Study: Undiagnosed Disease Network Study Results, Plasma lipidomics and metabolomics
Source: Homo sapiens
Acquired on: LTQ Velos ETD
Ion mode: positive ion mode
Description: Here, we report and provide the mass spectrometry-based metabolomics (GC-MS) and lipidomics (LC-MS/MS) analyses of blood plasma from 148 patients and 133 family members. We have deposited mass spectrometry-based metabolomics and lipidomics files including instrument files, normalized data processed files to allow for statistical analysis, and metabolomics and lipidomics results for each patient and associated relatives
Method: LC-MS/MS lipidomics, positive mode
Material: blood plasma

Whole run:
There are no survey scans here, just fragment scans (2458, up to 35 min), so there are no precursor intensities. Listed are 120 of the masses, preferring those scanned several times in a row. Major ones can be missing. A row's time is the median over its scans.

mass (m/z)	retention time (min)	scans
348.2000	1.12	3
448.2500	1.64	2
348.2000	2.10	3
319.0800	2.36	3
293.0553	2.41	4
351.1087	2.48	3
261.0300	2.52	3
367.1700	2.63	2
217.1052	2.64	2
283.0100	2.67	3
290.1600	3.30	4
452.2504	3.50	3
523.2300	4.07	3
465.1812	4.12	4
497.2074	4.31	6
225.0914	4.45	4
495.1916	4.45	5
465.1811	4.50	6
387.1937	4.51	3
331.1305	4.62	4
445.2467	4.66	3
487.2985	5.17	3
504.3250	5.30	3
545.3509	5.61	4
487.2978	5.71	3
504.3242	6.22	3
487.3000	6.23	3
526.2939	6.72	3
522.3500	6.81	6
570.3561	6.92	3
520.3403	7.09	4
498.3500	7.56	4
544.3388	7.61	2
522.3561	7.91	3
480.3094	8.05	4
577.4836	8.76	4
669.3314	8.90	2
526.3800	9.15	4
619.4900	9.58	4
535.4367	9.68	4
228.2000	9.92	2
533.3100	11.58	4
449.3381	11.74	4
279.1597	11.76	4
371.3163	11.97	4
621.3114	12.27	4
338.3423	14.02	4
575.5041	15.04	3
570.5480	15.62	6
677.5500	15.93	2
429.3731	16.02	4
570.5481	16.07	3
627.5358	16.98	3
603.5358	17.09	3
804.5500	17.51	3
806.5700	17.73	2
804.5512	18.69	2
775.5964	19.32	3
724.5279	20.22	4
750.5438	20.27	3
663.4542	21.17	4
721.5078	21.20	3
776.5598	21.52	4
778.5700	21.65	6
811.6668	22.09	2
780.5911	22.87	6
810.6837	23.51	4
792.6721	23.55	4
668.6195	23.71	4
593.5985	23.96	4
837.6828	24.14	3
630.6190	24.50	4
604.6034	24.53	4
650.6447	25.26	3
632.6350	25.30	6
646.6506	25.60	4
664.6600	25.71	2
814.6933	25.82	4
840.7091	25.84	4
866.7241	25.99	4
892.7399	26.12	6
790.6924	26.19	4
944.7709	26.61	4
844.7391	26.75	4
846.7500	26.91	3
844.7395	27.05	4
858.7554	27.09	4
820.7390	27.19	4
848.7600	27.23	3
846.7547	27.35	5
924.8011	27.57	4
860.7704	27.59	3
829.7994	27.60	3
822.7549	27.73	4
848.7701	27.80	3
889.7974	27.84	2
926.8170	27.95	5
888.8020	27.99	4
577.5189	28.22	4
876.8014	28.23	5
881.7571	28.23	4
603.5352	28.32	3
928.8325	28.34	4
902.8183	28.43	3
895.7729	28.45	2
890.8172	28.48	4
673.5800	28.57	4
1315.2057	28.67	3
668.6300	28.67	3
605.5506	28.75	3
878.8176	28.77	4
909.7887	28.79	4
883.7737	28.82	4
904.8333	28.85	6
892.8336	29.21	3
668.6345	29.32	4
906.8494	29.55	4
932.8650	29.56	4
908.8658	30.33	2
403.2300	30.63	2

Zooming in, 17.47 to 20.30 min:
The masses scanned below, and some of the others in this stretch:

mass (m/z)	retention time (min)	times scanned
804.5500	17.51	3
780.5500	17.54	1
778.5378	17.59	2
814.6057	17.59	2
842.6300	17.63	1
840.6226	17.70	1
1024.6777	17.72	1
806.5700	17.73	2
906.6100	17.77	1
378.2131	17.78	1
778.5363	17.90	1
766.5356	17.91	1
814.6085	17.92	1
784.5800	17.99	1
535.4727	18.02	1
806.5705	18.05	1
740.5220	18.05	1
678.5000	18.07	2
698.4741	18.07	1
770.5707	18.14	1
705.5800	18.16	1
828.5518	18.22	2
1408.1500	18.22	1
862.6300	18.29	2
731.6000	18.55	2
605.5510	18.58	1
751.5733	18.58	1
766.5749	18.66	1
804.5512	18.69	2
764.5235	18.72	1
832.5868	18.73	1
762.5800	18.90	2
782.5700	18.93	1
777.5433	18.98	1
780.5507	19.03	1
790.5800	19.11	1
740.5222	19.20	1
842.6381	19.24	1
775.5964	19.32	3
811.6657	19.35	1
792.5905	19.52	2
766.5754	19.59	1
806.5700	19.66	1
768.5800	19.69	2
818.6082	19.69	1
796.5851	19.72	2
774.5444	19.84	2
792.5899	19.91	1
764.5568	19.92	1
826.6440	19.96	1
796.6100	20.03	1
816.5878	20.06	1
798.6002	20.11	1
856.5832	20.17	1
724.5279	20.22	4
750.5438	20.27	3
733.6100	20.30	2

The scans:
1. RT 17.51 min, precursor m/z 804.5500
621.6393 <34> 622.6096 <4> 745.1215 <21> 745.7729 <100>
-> Ion formula C44H80NNaO8P+; adduct and structure open. A better scan would help confirm this. Much of the strong signal is not assigned to this ion.

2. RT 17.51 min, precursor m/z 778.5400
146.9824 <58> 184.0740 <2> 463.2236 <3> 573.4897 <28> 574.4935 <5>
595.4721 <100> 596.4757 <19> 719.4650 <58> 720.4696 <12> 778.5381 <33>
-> Best ion formula, uncertain: C42H78NNaO8P+. Class: Glycerophospholipids.
Peak assignments: m/z 778.5381 precursor; m/z 719.4650 C39H69NaO8P+ (loss of C3H9N); m/z 573.4897 C37H65O4+; m/z 146.9824 C2H5NaO4P+

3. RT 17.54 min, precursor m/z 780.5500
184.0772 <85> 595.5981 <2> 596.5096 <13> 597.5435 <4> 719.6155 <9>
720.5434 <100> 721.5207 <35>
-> Best ion formula, uncertain: C44H79NO8P+.

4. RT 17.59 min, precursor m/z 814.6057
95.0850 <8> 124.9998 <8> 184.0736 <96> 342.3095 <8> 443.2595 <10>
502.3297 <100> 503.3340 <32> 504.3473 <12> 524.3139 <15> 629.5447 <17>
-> Small ions: 95.0850 C7H11+.

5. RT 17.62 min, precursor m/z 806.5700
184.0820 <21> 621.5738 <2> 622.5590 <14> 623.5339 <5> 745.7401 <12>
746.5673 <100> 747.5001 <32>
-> Best ion formula, uncertain: C46H81NO8P+. A better scan would help confirm this.

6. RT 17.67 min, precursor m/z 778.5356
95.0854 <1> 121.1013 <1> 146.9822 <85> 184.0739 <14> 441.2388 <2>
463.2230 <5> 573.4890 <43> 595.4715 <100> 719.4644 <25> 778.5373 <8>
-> Best ion formula, uncertain: C42H78NNaO8P+.
Peak assignments: m/z 778.5373 precursor; m/z 719.4644 C39H69NaO8P+ (loss of C3H9N); m/z 463.2230 C23H37NaO6P+; m/z 146.9822 C2H5NaO4P+

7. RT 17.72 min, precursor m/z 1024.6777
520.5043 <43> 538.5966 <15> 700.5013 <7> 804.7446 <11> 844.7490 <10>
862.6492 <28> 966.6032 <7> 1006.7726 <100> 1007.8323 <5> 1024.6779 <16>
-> Best ion formula, uncertain: C52H98NO18+. Much of the strong signal is not assigned to this ion.

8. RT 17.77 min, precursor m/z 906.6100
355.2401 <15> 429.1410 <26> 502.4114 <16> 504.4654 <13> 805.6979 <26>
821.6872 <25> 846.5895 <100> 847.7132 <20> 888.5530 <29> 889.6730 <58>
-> Best ion formula, uncertain: C47H89NO13P+. Another ion of the same compound would help confirm this.

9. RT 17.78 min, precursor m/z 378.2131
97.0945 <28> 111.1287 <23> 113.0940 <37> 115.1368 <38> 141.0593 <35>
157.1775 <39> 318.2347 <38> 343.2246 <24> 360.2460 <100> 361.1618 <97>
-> Not annotated.

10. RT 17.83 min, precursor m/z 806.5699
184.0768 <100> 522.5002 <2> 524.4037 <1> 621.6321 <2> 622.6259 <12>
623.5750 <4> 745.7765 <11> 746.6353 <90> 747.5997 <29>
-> Best ion formula, uncertain: C46H81NO8P+. A better scan would help confirm this.

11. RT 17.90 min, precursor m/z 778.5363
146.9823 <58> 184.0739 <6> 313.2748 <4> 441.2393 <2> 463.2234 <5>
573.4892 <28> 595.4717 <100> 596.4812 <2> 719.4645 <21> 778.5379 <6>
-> Best ion formula, uncertain: C42H78NNaO8P+. Class: Glycerophospholipids.
Peak assignments: m/z 778.5379 precursor; m/z 719.4645 C39H69NaO8P+ (loss of C3H9N); m/z 573.4892 C37H65O4+; m/z 463.2234 C23H37NaO6P+; m/z 313.2748 C19H37O3+; m/z 146.9823 C2H5NaO4P+

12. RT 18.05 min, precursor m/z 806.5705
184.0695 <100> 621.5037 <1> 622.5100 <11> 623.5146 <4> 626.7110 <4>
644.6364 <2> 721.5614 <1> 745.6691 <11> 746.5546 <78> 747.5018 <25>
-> Best ion formula, uncertain: C46H81NO8P+.

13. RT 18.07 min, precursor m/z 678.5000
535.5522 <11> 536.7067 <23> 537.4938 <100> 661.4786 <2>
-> Best ion formula, uncertain: C36H71NO8P+. What was isolated is the M+2 isotope of that ion.

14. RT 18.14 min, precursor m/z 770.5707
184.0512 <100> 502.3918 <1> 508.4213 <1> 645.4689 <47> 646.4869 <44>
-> Best ion formula, uncertain: C43H81NO8P+. A better scan would help confirm this.
Peak assignments: m/z 184.0512 C12H8O2+•

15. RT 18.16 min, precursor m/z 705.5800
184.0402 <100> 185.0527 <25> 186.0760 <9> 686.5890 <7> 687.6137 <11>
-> Best ion formula, uncertain: C40H82O7P+. A better scan would help confirm this. Much of the strong signal is not assigned to this ion.

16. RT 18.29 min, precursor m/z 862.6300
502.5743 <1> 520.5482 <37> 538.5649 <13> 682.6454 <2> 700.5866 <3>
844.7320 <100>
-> Ion formula C46H88NO13+; adduct and structure open. A better scan would help confirm this. Much of the strong signal is not assigned to this ion.

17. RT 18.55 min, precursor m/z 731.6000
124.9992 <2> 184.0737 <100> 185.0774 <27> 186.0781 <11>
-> A weak lead: SM 36:2;O2, C41H81N2O6P, [M+H]+. What was isolated is the M+2 isotope of that ion.

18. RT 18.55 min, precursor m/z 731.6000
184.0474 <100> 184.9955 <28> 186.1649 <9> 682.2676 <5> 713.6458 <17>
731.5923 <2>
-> Best ion formula, uncertain: C41H82N2O6P+. What was isolated is the M+2 isotope of that ion.

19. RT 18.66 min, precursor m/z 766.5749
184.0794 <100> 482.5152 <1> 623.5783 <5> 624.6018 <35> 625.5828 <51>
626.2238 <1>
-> Best ion formula, uncertain: C44H81NO7P+. Much of the strong signal is not assigned to this ion.

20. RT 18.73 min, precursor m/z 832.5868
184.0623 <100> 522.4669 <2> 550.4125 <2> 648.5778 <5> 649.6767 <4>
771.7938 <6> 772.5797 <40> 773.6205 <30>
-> Best ion formula, uncertain: C48H83NO8P+. Much of the strong signal is not assigned to this ion.

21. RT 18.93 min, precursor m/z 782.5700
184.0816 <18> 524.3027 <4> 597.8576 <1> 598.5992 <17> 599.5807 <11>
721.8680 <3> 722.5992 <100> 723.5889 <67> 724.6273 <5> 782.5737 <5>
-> Best ion formula, uncertain: C44H81NO8P+.

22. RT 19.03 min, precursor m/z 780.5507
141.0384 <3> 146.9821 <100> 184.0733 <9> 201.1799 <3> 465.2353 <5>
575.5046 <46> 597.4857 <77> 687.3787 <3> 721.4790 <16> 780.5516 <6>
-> C42H80NNaO8P+; most likely C42H80NO8P as [M+Na]+. No structure assigned.
Peak assignments: m/z 780.5516 precursor; m/z 721.4790 C39H71NaO8P+ (loss of C3H9N); m/z 146.9821 C2H5NaO4P+

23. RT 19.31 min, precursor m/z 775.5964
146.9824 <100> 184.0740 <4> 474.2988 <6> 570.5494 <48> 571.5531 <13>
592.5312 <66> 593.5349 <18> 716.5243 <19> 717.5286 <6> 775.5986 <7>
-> Best ion formula, uncertain: C42H84N2O8P+. A better scan would help confirm this.
Peak assignments: m/z 775.5986 precursor; m/z 716.5243 C39H75NO8P+ (loss of C3H9N); m/z 592.5312 C37H70NO4+; m/z 474.2988 C24H45NO6P+

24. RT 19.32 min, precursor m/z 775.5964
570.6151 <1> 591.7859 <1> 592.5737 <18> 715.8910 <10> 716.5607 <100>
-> Likely the lipid PC 34:2 (C42H80NO8P, [M+NH4]+).
Peak assignments: m/z 716.5607 C40H79NO7P+ (loss of C2H5NO)

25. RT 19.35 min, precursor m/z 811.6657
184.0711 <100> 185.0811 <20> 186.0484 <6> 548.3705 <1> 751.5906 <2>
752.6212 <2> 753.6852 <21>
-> Best ion formula, uncertain: C47H92N2O6P+. A better scan would help confirm this. Much of the strong signal is not assigned to this ion.

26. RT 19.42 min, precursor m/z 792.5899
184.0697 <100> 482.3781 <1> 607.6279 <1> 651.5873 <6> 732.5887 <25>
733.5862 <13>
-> Best ion formula, uncertain: C46H83NO7P+.

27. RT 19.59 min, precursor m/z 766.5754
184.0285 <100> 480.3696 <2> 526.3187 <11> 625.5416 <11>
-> Likely the lipid PC 36:3 (C44H82NO8P, [M+H-H2O]+).
Peak assignments: m/z 184.0285 C8H9O3P+•

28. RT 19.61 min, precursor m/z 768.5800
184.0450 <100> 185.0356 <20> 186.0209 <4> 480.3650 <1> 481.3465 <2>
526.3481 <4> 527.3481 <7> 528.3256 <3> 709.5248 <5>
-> Best ion formula, uncertain: C44H81NO7P+. What was isolated is the M+2 isotope of that ion.

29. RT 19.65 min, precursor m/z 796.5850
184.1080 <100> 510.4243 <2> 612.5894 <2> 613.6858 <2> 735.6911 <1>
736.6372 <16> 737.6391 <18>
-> Best ion formula, uncertain: C45H83NO8P+.

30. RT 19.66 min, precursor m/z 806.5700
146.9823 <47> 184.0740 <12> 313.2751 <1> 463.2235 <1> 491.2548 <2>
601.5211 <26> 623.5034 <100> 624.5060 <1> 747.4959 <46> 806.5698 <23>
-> Likely the lipid PC 36:3 (C44H82NO8P, [M+Na]+).
Peak assignments: m/z 806.5698 precursor; m/z 747.4959 C41H73NaO8P+ (loss of C3H9N); m/z 601.5211 C39H69O4+; m/z 146.9823 C2H5NaO4P+

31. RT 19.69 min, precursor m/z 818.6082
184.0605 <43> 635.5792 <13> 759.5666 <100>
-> C48H85NO7P+; most likely C48H84NO7P as [M+H]+. No structure assigned. A better scan would help confirm this.
Peak assignments: m/z 759.5666 C46H80O6P+ (loss of C2H5NO); m/z 635.5792 C44H75O2+; m/z 184.0605 C8H10NO4+

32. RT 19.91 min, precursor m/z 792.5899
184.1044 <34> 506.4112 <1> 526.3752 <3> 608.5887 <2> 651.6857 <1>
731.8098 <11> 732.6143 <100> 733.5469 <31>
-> Best ion formula, uncertain: C46H83NO7P+. A better scan would help confirm this.

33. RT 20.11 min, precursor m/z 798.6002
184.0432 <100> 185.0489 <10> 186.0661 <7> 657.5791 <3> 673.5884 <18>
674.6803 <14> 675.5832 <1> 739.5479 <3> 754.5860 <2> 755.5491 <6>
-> Best ion formula, uncertain: C45H85NO8P+. A better scan would help confirm this.
Peak assignments: m/z 673.5884 C40H82O5P+

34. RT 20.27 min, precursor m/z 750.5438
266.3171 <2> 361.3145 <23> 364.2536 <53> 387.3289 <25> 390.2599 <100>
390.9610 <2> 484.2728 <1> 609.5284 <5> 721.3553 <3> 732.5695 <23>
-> Ion formula C43H77NO7P+; adduct and structure open. A better scan would help confirm this.

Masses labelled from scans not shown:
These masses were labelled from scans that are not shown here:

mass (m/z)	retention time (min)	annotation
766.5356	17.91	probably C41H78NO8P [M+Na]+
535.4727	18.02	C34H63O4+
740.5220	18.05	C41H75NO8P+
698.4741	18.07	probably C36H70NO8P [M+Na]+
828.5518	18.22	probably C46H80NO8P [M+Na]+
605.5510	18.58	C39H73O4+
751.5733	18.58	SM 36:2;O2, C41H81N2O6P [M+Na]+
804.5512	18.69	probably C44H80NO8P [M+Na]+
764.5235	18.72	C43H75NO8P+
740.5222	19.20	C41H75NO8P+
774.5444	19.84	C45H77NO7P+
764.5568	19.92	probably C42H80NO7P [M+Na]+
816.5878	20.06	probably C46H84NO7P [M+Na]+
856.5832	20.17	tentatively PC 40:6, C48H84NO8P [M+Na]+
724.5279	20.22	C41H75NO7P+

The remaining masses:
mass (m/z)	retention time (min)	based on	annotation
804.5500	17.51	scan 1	probably C44H80NNaO8P+ (the spectrum may be mixed)
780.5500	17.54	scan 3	tentatively C44H79NO8P+
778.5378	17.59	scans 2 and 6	tentatively C42H78NNaO8P+
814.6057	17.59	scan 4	unknown
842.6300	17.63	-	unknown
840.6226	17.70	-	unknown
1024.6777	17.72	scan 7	tentatively C52H98NO18+ (the spectrum may be mixed)
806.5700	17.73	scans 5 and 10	tentatively C46H81NO8P+
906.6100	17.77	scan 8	tentatively C47H89NO13P+
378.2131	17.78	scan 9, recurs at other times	unknown (perhaps background, or a peak's tail)
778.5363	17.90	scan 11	tentatively C42H78NNaO8P+
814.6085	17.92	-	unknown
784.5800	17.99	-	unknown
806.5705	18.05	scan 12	tentatively C46H81NO8P+
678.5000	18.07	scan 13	perhaps an isotope peak of C36H71NO8P+
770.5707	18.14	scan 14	tentatively C43H81NO8P+
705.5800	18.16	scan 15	tentatively C40H82O7P+ (the spectrum may be mixed)
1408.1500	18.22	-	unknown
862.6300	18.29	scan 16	probably C46H88NO13+ (the spectrum may be mixed)
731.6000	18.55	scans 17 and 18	perhaps an isotope peak of C41H82N2O6P+
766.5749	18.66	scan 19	tentatively C44H81NO7P+ (the spectrum may be mixed)
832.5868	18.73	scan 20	tentatively C48H83NO8P+ (the spectrum may be mixed)
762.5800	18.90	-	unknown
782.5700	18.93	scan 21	tentatively C44H81NO8P+
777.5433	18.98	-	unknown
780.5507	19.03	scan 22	probably C42H80NO8P [M+Na]+
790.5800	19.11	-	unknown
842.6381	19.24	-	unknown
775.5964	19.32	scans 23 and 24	likely PC 34:2, C42H80NO8P [M+NH4]+
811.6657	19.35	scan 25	tentatively C47H92N2O6P+ (the spectrum may be mixed)
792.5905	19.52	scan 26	tentatively C46H83NO7P+
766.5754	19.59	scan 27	likely PC 36:3, C44H82NO8P [M+H-H2O]+
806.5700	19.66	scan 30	likely PC 36:3, C44H82NO8P [M+Na]+
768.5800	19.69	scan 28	perhaps an isotope peak of C44H81NO7P+
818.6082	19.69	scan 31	probably C48H84NO7P [M+H]+
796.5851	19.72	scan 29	tentatively C45H83NO8P+
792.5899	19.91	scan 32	tentatively C46H83NO7P+
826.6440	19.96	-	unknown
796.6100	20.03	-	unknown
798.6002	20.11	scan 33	tentatively C45H85NO8P+
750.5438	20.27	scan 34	probably C43H77NO7P+
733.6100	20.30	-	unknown